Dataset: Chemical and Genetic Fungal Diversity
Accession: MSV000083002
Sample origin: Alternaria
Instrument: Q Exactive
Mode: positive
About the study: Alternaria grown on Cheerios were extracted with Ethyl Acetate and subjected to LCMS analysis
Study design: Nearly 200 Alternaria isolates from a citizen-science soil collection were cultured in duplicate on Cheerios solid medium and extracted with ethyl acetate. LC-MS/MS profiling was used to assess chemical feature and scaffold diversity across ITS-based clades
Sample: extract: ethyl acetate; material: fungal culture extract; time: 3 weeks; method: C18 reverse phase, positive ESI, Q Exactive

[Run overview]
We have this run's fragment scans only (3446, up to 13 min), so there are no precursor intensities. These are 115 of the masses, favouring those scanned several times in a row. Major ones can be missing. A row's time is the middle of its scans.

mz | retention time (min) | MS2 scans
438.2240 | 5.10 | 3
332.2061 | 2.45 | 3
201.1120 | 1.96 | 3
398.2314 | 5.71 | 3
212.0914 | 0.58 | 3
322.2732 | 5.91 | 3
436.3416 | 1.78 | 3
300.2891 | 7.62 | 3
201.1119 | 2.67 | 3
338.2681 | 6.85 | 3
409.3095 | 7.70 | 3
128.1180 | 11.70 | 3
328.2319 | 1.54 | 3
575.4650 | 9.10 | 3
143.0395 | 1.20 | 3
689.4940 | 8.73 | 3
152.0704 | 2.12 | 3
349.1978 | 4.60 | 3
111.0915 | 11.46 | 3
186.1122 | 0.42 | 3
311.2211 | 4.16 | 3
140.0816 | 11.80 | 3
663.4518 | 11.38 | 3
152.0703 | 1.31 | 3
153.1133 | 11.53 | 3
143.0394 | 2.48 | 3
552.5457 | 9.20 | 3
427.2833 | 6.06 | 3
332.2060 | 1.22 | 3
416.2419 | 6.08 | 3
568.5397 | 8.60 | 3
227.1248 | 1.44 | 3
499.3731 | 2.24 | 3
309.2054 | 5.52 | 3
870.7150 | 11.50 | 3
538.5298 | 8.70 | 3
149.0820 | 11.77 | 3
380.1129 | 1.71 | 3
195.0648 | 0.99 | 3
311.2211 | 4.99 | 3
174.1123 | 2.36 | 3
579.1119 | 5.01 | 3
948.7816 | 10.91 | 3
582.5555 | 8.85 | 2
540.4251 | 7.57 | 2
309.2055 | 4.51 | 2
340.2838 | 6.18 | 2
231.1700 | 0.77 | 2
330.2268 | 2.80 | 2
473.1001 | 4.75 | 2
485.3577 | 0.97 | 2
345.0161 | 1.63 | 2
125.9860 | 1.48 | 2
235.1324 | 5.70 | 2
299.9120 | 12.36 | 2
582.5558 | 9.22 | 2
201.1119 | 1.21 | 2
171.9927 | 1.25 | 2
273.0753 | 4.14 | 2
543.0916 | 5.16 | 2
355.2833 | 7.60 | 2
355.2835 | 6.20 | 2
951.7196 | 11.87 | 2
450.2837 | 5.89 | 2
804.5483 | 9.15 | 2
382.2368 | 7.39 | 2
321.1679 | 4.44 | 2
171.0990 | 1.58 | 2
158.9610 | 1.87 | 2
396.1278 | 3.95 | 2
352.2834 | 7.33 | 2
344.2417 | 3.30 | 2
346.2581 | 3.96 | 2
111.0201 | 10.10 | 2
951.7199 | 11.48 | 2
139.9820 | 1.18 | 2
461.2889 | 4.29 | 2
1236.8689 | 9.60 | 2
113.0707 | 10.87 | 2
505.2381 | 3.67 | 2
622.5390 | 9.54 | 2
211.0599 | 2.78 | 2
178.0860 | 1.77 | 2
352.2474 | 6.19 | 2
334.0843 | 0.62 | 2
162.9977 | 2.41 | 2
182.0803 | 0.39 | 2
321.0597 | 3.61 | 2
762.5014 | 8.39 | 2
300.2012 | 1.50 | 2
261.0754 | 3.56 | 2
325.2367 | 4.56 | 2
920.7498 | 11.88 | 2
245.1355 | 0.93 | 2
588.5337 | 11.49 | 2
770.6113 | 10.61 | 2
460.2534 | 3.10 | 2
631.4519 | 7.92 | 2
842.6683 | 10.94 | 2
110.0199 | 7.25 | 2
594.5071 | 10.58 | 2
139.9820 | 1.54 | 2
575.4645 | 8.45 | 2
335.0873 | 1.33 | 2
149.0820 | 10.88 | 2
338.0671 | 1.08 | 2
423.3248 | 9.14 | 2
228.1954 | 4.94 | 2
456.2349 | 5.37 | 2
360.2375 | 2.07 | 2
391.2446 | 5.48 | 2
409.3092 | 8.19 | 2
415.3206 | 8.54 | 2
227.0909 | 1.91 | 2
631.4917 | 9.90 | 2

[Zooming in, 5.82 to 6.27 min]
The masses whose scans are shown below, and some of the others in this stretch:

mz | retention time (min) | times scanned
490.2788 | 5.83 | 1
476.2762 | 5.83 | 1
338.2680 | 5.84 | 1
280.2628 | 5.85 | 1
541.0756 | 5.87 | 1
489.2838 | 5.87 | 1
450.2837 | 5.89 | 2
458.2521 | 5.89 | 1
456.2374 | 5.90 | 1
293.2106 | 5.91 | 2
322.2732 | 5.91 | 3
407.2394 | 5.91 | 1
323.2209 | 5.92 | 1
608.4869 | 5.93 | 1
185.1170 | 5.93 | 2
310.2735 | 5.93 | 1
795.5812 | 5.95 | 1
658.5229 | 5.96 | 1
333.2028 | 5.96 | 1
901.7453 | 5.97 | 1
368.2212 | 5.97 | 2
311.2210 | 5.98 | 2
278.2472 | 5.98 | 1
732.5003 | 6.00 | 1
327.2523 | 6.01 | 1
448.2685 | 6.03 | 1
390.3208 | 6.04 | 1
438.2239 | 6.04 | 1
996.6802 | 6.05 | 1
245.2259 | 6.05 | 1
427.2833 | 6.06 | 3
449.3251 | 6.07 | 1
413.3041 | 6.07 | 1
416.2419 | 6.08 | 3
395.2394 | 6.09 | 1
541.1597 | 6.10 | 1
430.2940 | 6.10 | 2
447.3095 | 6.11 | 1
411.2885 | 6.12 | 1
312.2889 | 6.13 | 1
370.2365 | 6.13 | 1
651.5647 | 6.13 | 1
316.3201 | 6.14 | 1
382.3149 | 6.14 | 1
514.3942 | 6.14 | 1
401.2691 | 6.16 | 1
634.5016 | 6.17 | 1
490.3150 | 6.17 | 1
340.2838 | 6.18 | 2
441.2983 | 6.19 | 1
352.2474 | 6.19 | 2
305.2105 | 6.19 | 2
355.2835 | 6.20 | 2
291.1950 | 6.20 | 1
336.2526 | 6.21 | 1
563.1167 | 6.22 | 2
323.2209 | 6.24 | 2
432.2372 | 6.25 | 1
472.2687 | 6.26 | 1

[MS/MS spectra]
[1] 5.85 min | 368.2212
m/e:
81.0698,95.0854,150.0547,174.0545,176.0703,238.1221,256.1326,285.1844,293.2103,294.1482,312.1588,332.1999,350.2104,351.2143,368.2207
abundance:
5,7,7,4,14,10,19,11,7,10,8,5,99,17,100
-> Ion formula C23H30NO3+; adduct and structure open. (p = 1.00).
Peaks: 368.2207 C23H30NO3+ (precursor) | 350.2104 C23H28NO2+ (H2O lost) | 332.1999 C23H26NO+ (2 H2O lost) | 312.1588 C19H22NO3+ (C4H8 lost) | 294.1482 C19H20NO2+ (C4H10O lost) | 285.1844 C19H25O2+ (C4H5NO lost) | 256.1326 C16H18NO2+ (C7H12O lost) | 238.1221 C16H16NO+ (C7H14O2 lost) | 176.0703 C10H10NO2+ (C13H20O lost) | 174.0545 C10H8NO2+ (C13H22O lost) | 150.0547 C8H8NO2+ | 95.0854 C7H11+ | 81.0698 C6H9+

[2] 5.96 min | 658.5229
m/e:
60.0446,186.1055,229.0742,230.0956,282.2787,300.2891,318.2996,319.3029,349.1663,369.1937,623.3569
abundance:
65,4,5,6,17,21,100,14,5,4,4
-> Ion C37H72NO8+, likely [M+H]+ of C37H71NO8; structure open. (p = 0.78).
Peaks: 318.2996 C18H40NO3+ | 300.2891 C18H38NO2+ | 282.2787 C18H36NO+ | 60.0446 C2H6NO+

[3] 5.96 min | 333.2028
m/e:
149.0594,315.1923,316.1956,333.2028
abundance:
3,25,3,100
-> Ion C18H30NaO4+, likely [M+Na]+ of C18H30O4; structure open. (p = 0.95).
Peaks: 333.2028 C18H30NaO4+ (precursor) | 315.1923 C18H28NaO3+ (H2O lost) | 149.0594 C9H9O2+

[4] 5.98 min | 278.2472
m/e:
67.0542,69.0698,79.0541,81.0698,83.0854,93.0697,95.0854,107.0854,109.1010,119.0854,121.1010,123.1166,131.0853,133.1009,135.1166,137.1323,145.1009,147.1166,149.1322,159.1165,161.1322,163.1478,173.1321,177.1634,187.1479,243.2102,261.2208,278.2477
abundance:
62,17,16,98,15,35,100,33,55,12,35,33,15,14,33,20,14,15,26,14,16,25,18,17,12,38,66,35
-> Ion formula C18H32NO+; adduct and structure open. (p = 0.96).
Peaks: 278.2477 C18H32NO+ (precursor) | 261.2208 C18H29O+ (NH3 lost) | 243.2102 C18H27+ (H2O + NH3 lost) | 177.1634 C13H21+ (C5H11NO lost) | 163.1478 C12H19+ (C6H13NO lost) | 161.1322 C12H17+ (C6H15NO lost) | 149.1322 C11H17+ (C7H15NO lost) | 147.1166 C11H15+ (C7H17NO lost) | 145.1009 C11H13+ | 137.1323 C10H17+ (C8H15NO lost) | 135.1166 C10H15+ (C8H17NO lost) | 133.1009 C10H13+ (C8H19NO lost) | 131.0853 C10H11+ | 123.1166 C9H15+ (C9H17NO lost) | 119.0854 C9H11+ (C9H21NO lost) | 109.1010 C8H13+ (C10H19NO lost) | 107.0854 C8H11+ (C10H21NO lost) | 95.0854 C7H11+ (C11H21NO lost) | 93.0697 C7H9+ (C11H23NO lost) | 83.0854 C6H11+ (C12H21NO lost) | 81.0698 C6H9+ (C12H23NO lost) | 79.0541 C6H7+ (C12H25NO lost) | 69.0698 C5H9+ | 67.0542 C5H7+

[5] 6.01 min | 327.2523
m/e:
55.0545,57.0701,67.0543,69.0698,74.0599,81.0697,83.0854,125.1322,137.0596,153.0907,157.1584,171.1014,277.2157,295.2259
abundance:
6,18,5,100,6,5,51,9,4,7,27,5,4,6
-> Ion C19H35O4+, likely [M+H]+ of C19H34O4; structure open. (p = 0.84).
Peaks: 295.2259 C18H31O3+ (CH4O lost) | 277.2157 C18H29O2+ | 171.1014 C9H15O3+ (C10H20O lost) | 157.1584 C10H21O+ (C9H14O3 lost) | 153.0907 C9H13O2+ (C10H22O2 lost) | 137.0596 C8H9O2+ | 125.1322 C9H17+ | 83.0854 C6H11+ | 81.0697 C6H9+ | 69.0698 C5H9+ | 67.0543 C5H7+ | 57.0701 C4H9+ | 55.0545 C4H7+

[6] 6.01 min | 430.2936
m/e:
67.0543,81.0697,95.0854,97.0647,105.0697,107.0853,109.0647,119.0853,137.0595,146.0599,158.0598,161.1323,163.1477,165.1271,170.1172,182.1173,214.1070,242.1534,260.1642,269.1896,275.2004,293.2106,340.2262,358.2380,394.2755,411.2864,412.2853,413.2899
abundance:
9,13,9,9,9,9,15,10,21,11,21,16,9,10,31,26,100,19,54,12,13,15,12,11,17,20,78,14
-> Likely CCC(C)c1c(O)c(C(=O)C2C3C(C)CC(C)CC3C=CC2C2(C)OC2C)c(O)n1C or a close isomer (C26H39NO4, [M+H]+). (p = 0.79). Likely class: Organooxygen compounds.
Structure candidates for C26H39NO4 [M+H]+, most likely first: CCC(C)c1c(O)c(C(=O)C2C3C(C)CC(C)CC3C=CC2C2(C)OC2C)c(O)n1C, p=0.27 | C=C(C(C)O)C1C=CC2CC(C)CC(C)C2C1C(O)=C1C(=O)C(C(C)CC)N(C)C1=O, p=0.10 | CC1=CC2CC(C)CC(C)C2C(C(=O)C2=C(O)C(C(C)C)N(C)C2=O)C1C1(C)OC1C, p=0.06 | CC(C)CC1C(=O)C(=C(O)C2C3C(C)CC(C)CC3C=CC2C2(C)OC2C)C(=O)N1C, p=0.05 | none of these, p=0.52
Peaks: 358.2380 C22H32NO3+ (C4H8O lost) | 340.2262 C22H30NO2+ (C4H10O2 lost) | 293.2106 C18H29O3+ (C8H11NO lost) | 275.2004 C18H27O2+ (C8H13NO2 lost) | 269.1896 C19H25O+ (C7H15NO3 lost) | 260.1642 C16H22NO2+ (C10H18O2 lost) | 242.1534 C16H20NO+ (C10H20O3 lost) | 214.1070 C10H16NO4+ | 182.1173 C10H16NO2+ | 170.1172 C9H16NO2+ | 165.1271 C11H17O+ | 163.1477 C12H19+ | 161.1323 C12H17+ | 158.0598 C10H8NO+ | 146.0599 C9H8NO+ | 137.0595 C8H9O2+ | 119.0853 C9H11+ | 109.0647 C7H9O+ | 107.0853 C8H11+ | 105.0697 C8H9+ | 97.0647 C6H9O+ | 95.0854 C7H11+ | 81.0697 C6H9+ | 67.0543 C5H7+

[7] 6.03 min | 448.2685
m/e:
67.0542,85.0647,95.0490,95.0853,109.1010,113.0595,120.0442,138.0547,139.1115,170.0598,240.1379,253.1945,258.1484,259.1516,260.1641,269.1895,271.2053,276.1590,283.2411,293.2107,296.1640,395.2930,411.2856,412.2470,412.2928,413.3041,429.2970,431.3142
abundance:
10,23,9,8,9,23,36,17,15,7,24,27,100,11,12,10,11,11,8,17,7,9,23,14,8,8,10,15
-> Ion formula C25H38NO6+; adduct and structure open. (p = 0.97).
Peaks: 412.2470 C25H34NO4+ (2 H2O lost) | 293.2107 C18H29O3+ (C7H9NO3 lost) | 283.2411 C21H31+ (C4H7NO6 lost) | 276.1590 C16H22NO3+ (C9H16O3 lost) | 271.2053 C19H27O+ (C6H11NO5 lost) | 269.1895 C19H25O+ (C6H13NO5 lost) | 260.1641 C16H22NO2+ (C9H16O4 lost) | 258.1484 C16H20NO2+ (C9H18O4 lost) | 253.1945 C19H25+ (C6H13NO6 lost) | 240.1379 C16H18NO+ | 170.0598 C11H8NO+ | 139.1115 C9H15O+ | 138.0547 C7H8NO2+ | 120.0442 C7H6NO+ | 113.0595 C6H9O2+ | 109.1010 C8H13+ | 95.0853 C7H11+ | 95.0490 C6H7O+ | 85.0647 C5H9O+ | 67.0542 C5H7+

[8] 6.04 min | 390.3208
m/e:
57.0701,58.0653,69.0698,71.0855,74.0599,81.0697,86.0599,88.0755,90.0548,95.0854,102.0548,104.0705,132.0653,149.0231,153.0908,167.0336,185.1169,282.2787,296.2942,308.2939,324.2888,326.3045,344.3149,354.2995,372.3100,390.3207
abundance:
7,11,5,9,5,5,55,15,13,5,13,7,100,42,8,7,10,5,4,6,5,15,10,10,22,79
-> Ion C21H44NO5+, likely [M+H]+ of C21H43NO5; structure open. (p = 0.99).
Peaks: 390.3207 C21H44NO5+ (precursor) | 372.3100 C21H42NO4+ (H2O lost) | 354.2995 C21H40NO3+ (2 H2O lost) | 344.3149 C20H42NO3+ (CH2O2 lost) | 326.3045 C20H40NO2+ (CH2O2 + H2O lost) | 324.2888 C20H38NO2+ | 308.2939 C20H38NO+ | 296.2942 C19H38NO+ (C2H6O4 lost) | 282.2787 C18H36NO+ (C3H8O4 lost) | 185.1169 C10H17O3+ | 153.0908 C9H13O2+ | 132.0653 C5H10NO3+ | 104.0705 C4H10NO2+ | 102.0548 C4H8NO2+ | 95.0854 C7H11+ | 90.0548 C3H8NO2+ | 88.0755 C4H10NO+ | 86.0599 C4H8NO+ | 81.0697 C6H9+ | 74.0599 C3H8NO+ | 71.0855 C5H11+ | 69.0698 C5H9+ | 58.0653 C3H8N+ | 57.0701 C4H9+

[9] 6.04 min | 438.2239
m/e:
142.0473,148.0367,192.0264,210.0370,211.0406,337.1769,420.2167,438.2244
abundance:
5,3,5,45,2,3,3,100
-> Best ion formula, uncertain: C24H33NNaO5+. This ion alone may not settle the call. (p = 0.84).
Peaks: 438.2244 C24H33NNaO5+ (precursor) | 337.1769 C20H26NaO3+ (C4H7NO2 lost) | 210.0370 C7H9NNaO5+ | 192.0264 C7H7NNaO4+ | 148.0367 C6H7NNaO2+ | 142.0473 C4H9NNaO3+

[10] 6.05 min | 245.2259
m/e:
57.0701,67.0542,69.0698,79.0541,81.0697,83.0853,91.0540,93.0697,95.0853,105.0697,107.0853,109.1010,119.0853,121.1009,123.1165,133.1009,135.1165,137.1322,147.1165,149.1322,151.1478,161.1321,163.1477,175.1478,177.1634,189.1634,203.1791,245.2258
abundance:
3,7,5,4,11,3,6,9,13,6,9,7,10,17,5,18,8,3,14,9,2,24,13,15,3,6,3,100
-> Ion formula C18H29+; adduct and structure open. (p = 1.00).
Peaks: 245.2258 C18H29+ (precursor) | 203.1791 C15H23+ (C3H6 lost) | 189.1634 C14H21+ (C4H8 lost) | 177.1634 C13H21+ (C5H8 lost) | 175.1478 C13H19+ (C5H10 lost) | 163.1477 C12H19+ (C6H10 lost) | 161.1321 C12H17+ (C6H12 lost) | 151.1478 C11H19+ (C7H10 lost) | 149.1322 C11H17+ (C7H12 lost) | 147.1165 C11H15+ (C7H14 lost) | 137.1322 C10H17+ (C8H12 lost) | 135.1165 C10H15+ (C8H14 lost) | 133.1009 C10H13+ (C8H16 lost) | 123.1165 C9H15+ (C9H14 lost) | 119.0853 C9H11+ (C9H18 lost) | 109.1010 C8H13+ (C10H16 lost) | 107.0853 C8H11+ (C10H18 lost) | 105.0697 C8H9+ (C10H20 lost) | 95.0853 C7H11+ (C11H18 lost) | 93.0697 C7H9+ (C11H20 lost) | 91.0540 C7H7+ (C11H22 lost) | 83.0853 C6H11+ (C12H18 lost) | 81.0697 C6H9+ (C12H20 lost) | 79.0541 C6H7+ (C12H22 lost) | 69.0698 C5H9+ (C13H20 lost) | 67.0542 C5H7+ (C13H22 lost) | 57.0701 C4H9+ (C14H20 lost)

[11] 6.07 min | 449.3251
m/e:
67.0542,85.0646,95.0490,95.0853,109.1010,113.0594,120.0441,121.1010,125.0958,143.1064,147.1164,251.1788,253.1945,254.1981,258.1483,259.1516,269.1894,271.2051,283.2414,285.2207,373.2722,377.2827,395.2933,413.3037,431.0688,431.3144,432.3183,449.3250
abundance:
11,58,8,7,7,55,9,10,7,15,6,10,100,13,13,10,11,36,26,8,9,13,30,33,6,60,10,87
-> Best ion formula, uncertain: C27H45O5+. (p = 0.59).
Peaks: 449.3250 C27H45O5+ (precursor) | 431.3144 C27H43O4+ (H2O lost) | 413.3037 C27H41O3+ (2 H2O lost) | 395.2933 C27H39O2+ (3 H2O lost) | 377.2827 C27H37O+ | 373.2722 C24H37O3+ (C3H8O2 lost) | 285.2207 C20H29O+ (C7H16O4 lost) | 283.2414 C21H31+ (C6H14O5 lost) | 271.2051 C19H27O+ (C8H18O4 lost) | 147.1164 C11H15+ | 143.1064 C8H15O2+ | 125.0958 C8H13O+ | 113.0594 C6H9O2+ | 109.1010 C8H13+ | 95.0853 C7H11+ | 95.0490 C6H7O+ | 85.0646 C5H9O+ | 67.0542 C5H7+

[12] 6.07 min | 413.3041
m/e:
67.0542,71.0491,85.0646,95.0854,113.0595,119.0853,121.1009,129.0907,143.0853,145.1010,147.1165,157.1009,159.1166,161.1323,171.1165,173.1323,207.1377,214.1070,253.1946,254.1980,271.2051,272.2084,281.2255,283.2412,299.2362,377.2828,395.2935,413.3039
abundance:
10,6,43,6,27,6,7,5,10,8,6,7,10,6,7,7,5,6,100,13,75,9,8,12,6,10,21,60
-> Ion formula C27H41O3+; adduct and structure open. (p = 0.99). Likely class: Steroids and steroid derivatives.
Peaks: 413.3039 C27H41O3+ (precursor) | 395.2935 C27H39O2+ (H2O lost) | 377.2828 C27H37O+ (2 H2O lost) | 299.2362 C21H31O+ (C6H10O2 lost) | 283.2412 C21H31+ (C6H10O3 lost) | 281.2255 C21H29+ (C6H12O3 lost) | 271.2051 C19H27O+ (C8H14O2 lost) | 253.1946 C19H25+ (C8H16O3 lost) | 207.1377 C13H19O2+ | 173.1323 C13H17+ | 171.1165 C13H15+ | 161.1323 C12H17+ | 159.1166 C12H15+ | 157.1009 C12H13+ | 147.1165 C11H15+ | 145.1010 C11H13+ | 143.0853 C11H11+ | 129.0907 C7H13O2+ | 119.0853 C9H11+ | 113.0595 C6H9O2+ | 95.0854 C7H11+ | 85.0646 C5H9O+ | 71.0491 C4H7O+ | 67.0542 C5H7+

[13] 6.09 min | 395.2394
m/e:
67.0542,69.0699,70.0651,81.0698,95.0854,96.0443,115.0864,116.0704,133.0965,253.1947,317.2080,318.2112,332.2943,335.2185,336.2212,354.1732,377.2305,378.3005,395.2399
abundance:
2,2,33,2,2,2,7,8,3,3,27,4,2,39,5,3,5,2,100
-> Losses from the precursor: C2H4O2 to 335.2185. Tentative formulas, best first: C18H31N6O4+, score 0.77. The first would be C18H30N6O4 as [M+H]+. Assuming C18H31N6O4+: fragment formulas: 335.2185 C16H27N6O2+, 317.2080 C16H25N6O+, 133.0965 C5H13N2O2+, 116.0704 C5H10NO2+, 115.0864 C5H11N2O+, 96.0443 C5H6NO+, 95.0854 C7H11+, 81.0698 C6H9+, 70.0651 C4H8N+, 69.0699 C5H9+, 67.0542 C5H7+. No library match.

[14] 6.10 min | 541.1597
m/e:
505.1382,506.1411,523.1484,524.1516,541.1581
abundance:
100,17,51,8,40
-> Best ion formula, uncertain: C30H25N2O8+. (p = 0.69).
Peaks: 541.1581 C30H25N2O8+ (precursor) | 523.1484 C30H23N2O7+ (H2O lost) | 505.1382 C30H21N2O6+ (2 H2O lost)

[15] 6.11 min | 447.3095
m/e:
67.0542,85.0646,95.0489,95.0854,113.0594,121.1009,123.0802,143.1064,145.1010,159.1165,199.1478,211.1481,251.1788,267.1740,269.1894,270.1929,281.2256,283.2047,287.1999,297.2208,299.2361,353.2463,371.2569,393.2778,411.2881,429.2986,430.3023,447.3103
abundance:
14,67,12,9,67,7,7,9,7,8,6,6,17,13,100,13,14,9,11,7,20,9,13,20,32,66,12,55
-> Ion formula C27H43O5+; adduct and structure open. (p = 1.00). Likely class: Steroids and steroid derivatives.
Peaks: 447.3103 C27H43O5+ (precursor) | 429.2986 C27H41O4+ (H2O lost) | 411.2881 C27H39O3+ (2 H2O lost) | 393.2778 C27H37O2+ (3 H2O lost) | 371.2569 C24H35O3+ (C3H8O2 lost) | 353.2463 C24H33O2+ | 299.2361 C21H31O+ (C6H12O4 lost) | 297.2208 C21H29O+ (C6H14O4 lost) | 287.1999 C19H27O2+ (C8H16O3 lost) | 283.2047 C20H27O+ (C7H16O4 lost) | 281.2256 C21H29+ (C6H14O5 lost) | 269.1894 C19H25O+ (C8H18O4 lost) | 211.1481 C16H19+ | 199.1478 C15H19+ | 159.1165 C12H15+ | 145.1010 C11H13+ | 143.1064 C8H15O2+ | 123.0802 C8H11O+ | 113.0594 C6H9O2+ | 95.0854 C7H11+ | 95.0489 C6H7O+ | 85.0646 C5H9O+ | 67.0542 C5H7+

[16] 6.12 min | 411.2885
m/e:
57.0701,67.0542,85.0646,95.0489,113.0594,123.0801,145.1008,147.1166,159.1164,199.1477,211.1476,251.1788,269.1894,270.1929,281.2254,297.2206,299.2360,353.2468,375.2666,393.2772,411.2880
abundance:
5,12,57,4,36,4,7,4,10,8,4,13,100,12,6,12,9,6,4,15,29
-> Ion formula C27H39O3+; adduct and structure open. (p = 1.00). Likely class: Steroids and steroid derivatives.
Peaks: 411.2880 C27H39O3+ (precursor) | 393.2772 C27H37O2+ (H2O lost) | 375.2666 C27H35O+ (2 H2O lost) | 353.2468 C24H33O2+ (C3H6O lost) | 299.2360 C21H31O+ (C6H8O2 lost) | 297.2206 C21H29O+ (C6H10O2 lost) | 281.2254 C21H29+ (C6H10O3 lost) | 269.1894 C19H25O+ (C8H14O2 lost) | 251.1788 C19H23+ (C8H16O3 lost) | 211.1476 C16H19+ | 199.1477 C15H19+ | 159.1164 C12H15+ | 147.1166 C11H15+ | 145.1008 C11H13+ | 123.0801 C8H11O+ | 113.0594 C6H9O2+ | 95.0489 C6H7O+ | 85.0646 C5H9O+ | 67.0542 C5H7+ | 57.0701 C4H9+

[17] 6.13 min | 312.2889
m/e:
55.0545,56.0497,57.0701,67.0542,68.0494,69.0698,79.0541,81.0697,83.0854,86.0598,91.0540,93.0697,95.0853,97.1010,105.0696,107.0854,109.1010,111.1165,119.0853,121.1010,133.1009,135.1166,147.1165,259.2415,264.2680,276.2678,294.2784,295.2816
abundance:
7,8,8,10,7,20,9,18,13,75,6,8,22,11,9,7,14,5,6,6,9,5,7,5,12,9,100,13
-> Ion formula C19H38NO2+; adduct and structure open. (p = 1.00).
Peaks: 294.2784 C19H36NO+ (H2O lost) | 276.2678 C19H34N+ (2 H2O lost) | 264.2680 C18H34N+ (CH4O2 lost) | 259.2415 C19H31+ (2 H2O + NH3 lost) | 147.1165 C11H15+ | 135.1166 C10H15+ | 133.1009 C10H13+ | 119.0853 C9H11+ | 111.1165 C8H15+ | 109.1010 C8H13+ | 107.0854 C8H11+ | 105.0696 C8H9+ | 97.1010 C7H13+ | 95.0853 C7H11+ | 93.0697 C7H9+ | 91.0540 C7H7+ | 86.0598 C4H8NO+ | 83.0854 C6H11+ | 81.0697 C6H9+ | 79.0541 C6H7+ | 69.0698 C5H9+ | 68.0494 C4H6N+ | 67.0542 C5H7+ | 57.0701 C4H9+ | 56.0497 C3H6N+ | 55.0545 C4H7+

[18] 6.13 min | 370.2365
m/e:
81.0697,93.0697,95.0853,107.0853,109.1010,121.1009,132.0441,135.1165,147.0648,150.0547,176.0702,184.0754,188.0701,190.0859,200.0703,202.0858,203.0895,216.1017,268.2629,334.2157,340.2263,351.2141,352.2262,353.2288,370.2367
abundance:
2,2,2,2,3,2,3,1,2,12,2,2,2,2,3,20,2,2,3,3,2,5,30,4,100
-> Ion formula C23H32NO3+; adduct and structure open. (p = 0.99).
Peaks: 370.2367 C23H32NO3+ (precursor) | 352.2262 C23H30NO2+ (H2O lost) | 340.2263 C22H30NO2+ (CH2O lost) | 334.2157 C23H28NO+ (2 H2O lost) | 216.1017 C13H14NO2+ (C10H18O lost) | 202.0858 C12H12NO2+ (C11H20O lost) | 200.0703 C12H10NO2+ (C11H22O lost) | 190.0859 C11H12NO2+ (C12H20O lost) | 188.0701 C11H10NO2+ (C12H22O lost) | 184.0754 C12H10NO+ (C11H22O2 lost) | 176.0702 C10H10NO2+ (C13H22O lost) | 150.0547 C8H8NO2+ | 135.1165 C10H15+ | 132.0441 C8H6NO+ | 109.1010 C8H13+ | 107.0853 C8H11+ | 95.0853 C7H11+ | 93.0697 C7H9+ | 81.0697 C6H9+

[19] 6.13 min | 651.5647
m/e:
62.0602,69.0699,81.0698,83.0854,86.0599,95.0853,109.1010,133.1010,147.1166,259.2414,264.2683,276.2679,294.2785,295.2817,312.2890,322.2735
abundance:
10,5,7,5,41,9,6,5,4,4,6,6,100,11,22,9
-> Fragments with one fitting formula: 109.1010 C8H13+, 95.0853 C7H11+, 86.0599 C4H8NO+, 81.0698 C6H9+, 69.0699 C5H9+, 62.0602 C2H8NO+. Tentative formulas, best first: C39H75N2O5+, score 0.36. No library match.

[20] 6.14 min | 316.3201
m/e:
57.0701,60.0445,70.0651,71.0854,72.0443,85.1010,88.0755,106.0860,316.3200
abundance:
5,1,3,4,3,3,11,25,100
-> Ion formula C19H42NO2+; adduct and structure open. (p = 1.00).
Peaks: 316.3200 C19H42NO2+ (precursor) | 85.1010 C6H13+ | 71.0854 C5H11+ | 57.0701 C4H9+

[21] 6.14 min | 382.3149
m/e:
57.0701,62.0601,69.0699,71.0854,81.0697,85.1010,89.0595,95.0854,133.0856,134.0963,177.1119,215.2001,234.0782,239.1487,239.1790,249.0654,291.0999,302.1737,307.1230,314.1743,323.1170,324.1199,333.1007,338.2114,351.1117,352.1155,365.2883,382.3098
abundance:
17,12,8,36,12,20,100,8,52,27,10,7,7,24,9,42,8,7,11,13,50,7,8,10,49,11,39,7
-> Best ion formula, uncertain: C19H44NO6+. (p = 0.61).
Peaks: 365.2883 C19H41O6+ (NH3 lost) | 239.1487 C10H23O6+ (C9H21N lost) | 177.1119 C8H17O4+ | 133.0856 C6H13O3+ | 95.0854 C7H11+ | 89.0595 C4H9O2+ | 85.1010 C6H13+ | 81.0697 C6H9+ | 71.0854 C5H11+ | 69.0699 C5H9+ | 57.0701 C4H9+

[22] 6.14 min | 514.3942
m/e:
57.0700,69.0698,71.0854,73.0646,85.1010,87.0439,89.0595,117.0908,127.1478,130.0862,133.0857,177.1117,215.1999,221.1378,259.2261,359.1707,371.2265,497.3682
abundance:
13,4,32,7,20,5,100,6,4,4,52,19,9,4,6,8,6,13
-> Ion C25H56NO9+, likely [M+NH4]+ of C25H52O9; structure open. (p = 0.94). Likely class: Organooxygen compounds.
Structure candidates for C25H52O9 [M+NH4]+, most likely first: CCCCCCCCCOCCOCCOCCOCCOCCOCCOCCOCCO, p=0.46 | CC(C)CCCCCCOCCOCCOCCOCCOCCOCCOCCOCCO (in silico), p=0.03 | none of these, p=0.51
Peaks: 497.3682 C25H53O9+ (NH3 lost) | 371.2265 C16H35O9+ (C9H21N lost) | 259.2261 C15H31O3+ | 221.1378 C10H21O5+ | 215.1999 C13H27O2+ | 177.1117 C8H17O4+ | 133.0857 C6H13O3+ | 127.1478 C9H19+ | 117.0908 C6H13O2+ | 89.0595 C4H9O2+ | 87.0439 C4H7O2+ | 85.1010 C6H13+ | 73.0646 C4H9O+ | 71.0854 C5H11+ | 69.0698 C5H9+ | 57.0700 C4H9+

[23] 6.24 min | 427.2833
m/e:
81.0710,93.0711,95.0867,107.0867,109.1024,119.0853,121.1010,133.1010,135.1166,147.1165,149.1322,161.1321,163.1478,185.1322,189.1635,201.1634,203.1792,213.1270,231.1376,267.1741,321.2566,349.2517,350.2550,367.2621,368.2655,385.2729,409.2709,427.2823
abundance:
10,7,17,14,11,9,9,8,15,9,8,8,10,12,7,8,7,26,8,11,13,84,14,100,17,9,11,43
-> Ion formula C27H39O4+; adduct and structure open. (p = 0.99).
Peaks: 427.2823 C27H39O4+ (precursor) | 385.2729 C25H37O3+ (C2H2O lost) | 367.2621 C25H35O2+ (C2H4O2 lost) | 349.2517 C25H33O+ (C2H6O3 lost) | 321.2566 C24H33+ (C3H6O4 lost) | 267.1741 C19H23O+ (C8H16O3 lost) | 231.1376 C15H19O2+ (C12H20O2 lost) | 213.1270 C15H17O+ | 203.1792 C15H23+ | 201.1634 C15H21+ | 189.1635 C14H21+ | 185.1322 C14H17+ | 163.1478 C12H19+ | 161.1321 C12H17+ | 149.1322 C11H17+ | 147.1165 C11H15+ | 135.1166 C10H15+ | 133.1010 C10H13+ | 119.0853 C9H11+

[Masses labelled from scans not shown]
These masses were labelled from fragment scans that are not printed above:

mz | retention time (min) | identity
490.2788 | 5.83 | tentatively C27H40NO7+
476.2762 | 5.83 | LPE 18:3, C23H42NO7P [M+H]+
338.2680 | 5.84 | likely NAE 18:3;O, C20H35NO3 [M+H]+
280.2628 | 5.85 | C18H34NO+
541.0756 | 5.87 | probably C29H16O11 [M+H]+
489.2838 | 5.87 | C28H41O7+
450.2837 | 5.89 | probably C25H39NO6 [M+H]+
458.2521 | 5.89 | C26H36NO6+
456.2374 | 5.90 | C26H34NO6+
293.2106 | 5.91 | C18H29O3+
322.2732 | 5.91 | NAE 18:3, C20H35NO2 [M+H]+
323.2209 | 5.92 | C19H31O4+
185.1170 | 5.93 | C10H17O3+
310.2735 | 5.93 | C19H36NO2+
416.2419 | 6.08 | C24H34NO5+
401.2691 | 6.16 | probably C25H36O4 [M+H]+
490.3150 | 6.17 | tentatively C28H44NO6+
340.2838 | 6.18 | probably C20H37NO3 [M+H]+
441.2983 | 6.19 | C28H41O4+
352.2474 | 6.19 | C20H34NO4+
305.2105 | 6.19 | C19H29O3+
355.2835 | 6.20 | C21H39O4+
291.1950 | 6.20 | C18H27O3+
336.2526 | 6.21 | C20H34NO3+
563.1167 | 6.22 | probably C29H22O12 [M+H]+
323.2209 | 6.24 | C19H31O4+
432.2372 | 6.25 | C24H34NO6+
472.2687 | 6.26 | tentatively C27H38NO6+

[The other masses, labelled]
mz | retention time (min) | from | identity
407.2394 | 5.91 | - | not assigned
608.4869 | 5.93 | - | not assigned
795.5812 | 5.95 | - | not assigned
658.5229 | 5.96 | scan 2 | probably C37H71NO8 [M+H]+
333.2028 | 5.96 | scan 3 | probably C18H30O4 [M+Na]+
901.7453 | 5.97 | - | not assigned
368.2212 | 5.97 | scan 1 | C23H30NO3+
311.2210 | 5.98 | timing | probably [M+H]+ of the molecule that gives 333.2028 (C18H30O4)
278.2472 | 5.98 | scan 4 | C18H32NO+
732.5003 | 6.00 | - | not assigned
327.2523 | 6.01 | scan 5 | probably C19H34O4 [M+H]+
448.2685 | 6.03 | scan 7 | C25H38NO6+
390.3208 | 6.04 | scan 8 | probably C21H43NO5 [M+H]+
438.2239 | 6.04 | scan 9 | tentatively C24H33NNaO5+
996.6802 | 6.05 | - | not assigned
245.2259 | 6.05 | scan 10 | C18H29+
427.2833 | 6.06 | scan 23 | C27H39O4+
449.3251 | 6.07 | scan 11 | tentatively C27H45O5+
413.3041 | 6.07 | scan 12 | C27H41O3+
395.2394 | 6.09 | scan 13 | not assigned
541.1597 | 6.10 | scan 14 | tentatively C30H25N2O8+
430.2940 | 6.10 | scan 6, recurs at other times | likely CCC(C)c1c(O)c(C(=O)C2C3C(C)CC(C)CC3C=CC2C2(C)OC2C)c(O)n1C or an isomer, C26H39NO4 [M+H]+ (perhaps background, or a peak's tail)
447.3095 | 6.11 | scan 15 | C27H43O5+
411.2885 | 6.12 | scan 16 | C27H39O3+
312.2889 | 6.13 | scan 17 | C19H38NO2+
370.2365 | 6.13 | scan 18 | C23H32NO3+
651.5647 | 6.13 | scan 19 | not assigned
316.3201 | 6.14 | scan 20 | C19H42NO2+
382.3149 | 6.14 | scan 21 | tentatively C19H44NO6+
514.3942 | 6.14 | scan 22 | probably C25H52O9 [M+NH4]+
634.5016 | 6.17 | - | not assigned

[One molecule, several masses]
- At 5.96 min, 2 masses probably come from one molecule, C18H30O4: 333.2028 [M+Na]+ and 311.2210 [M+H]+.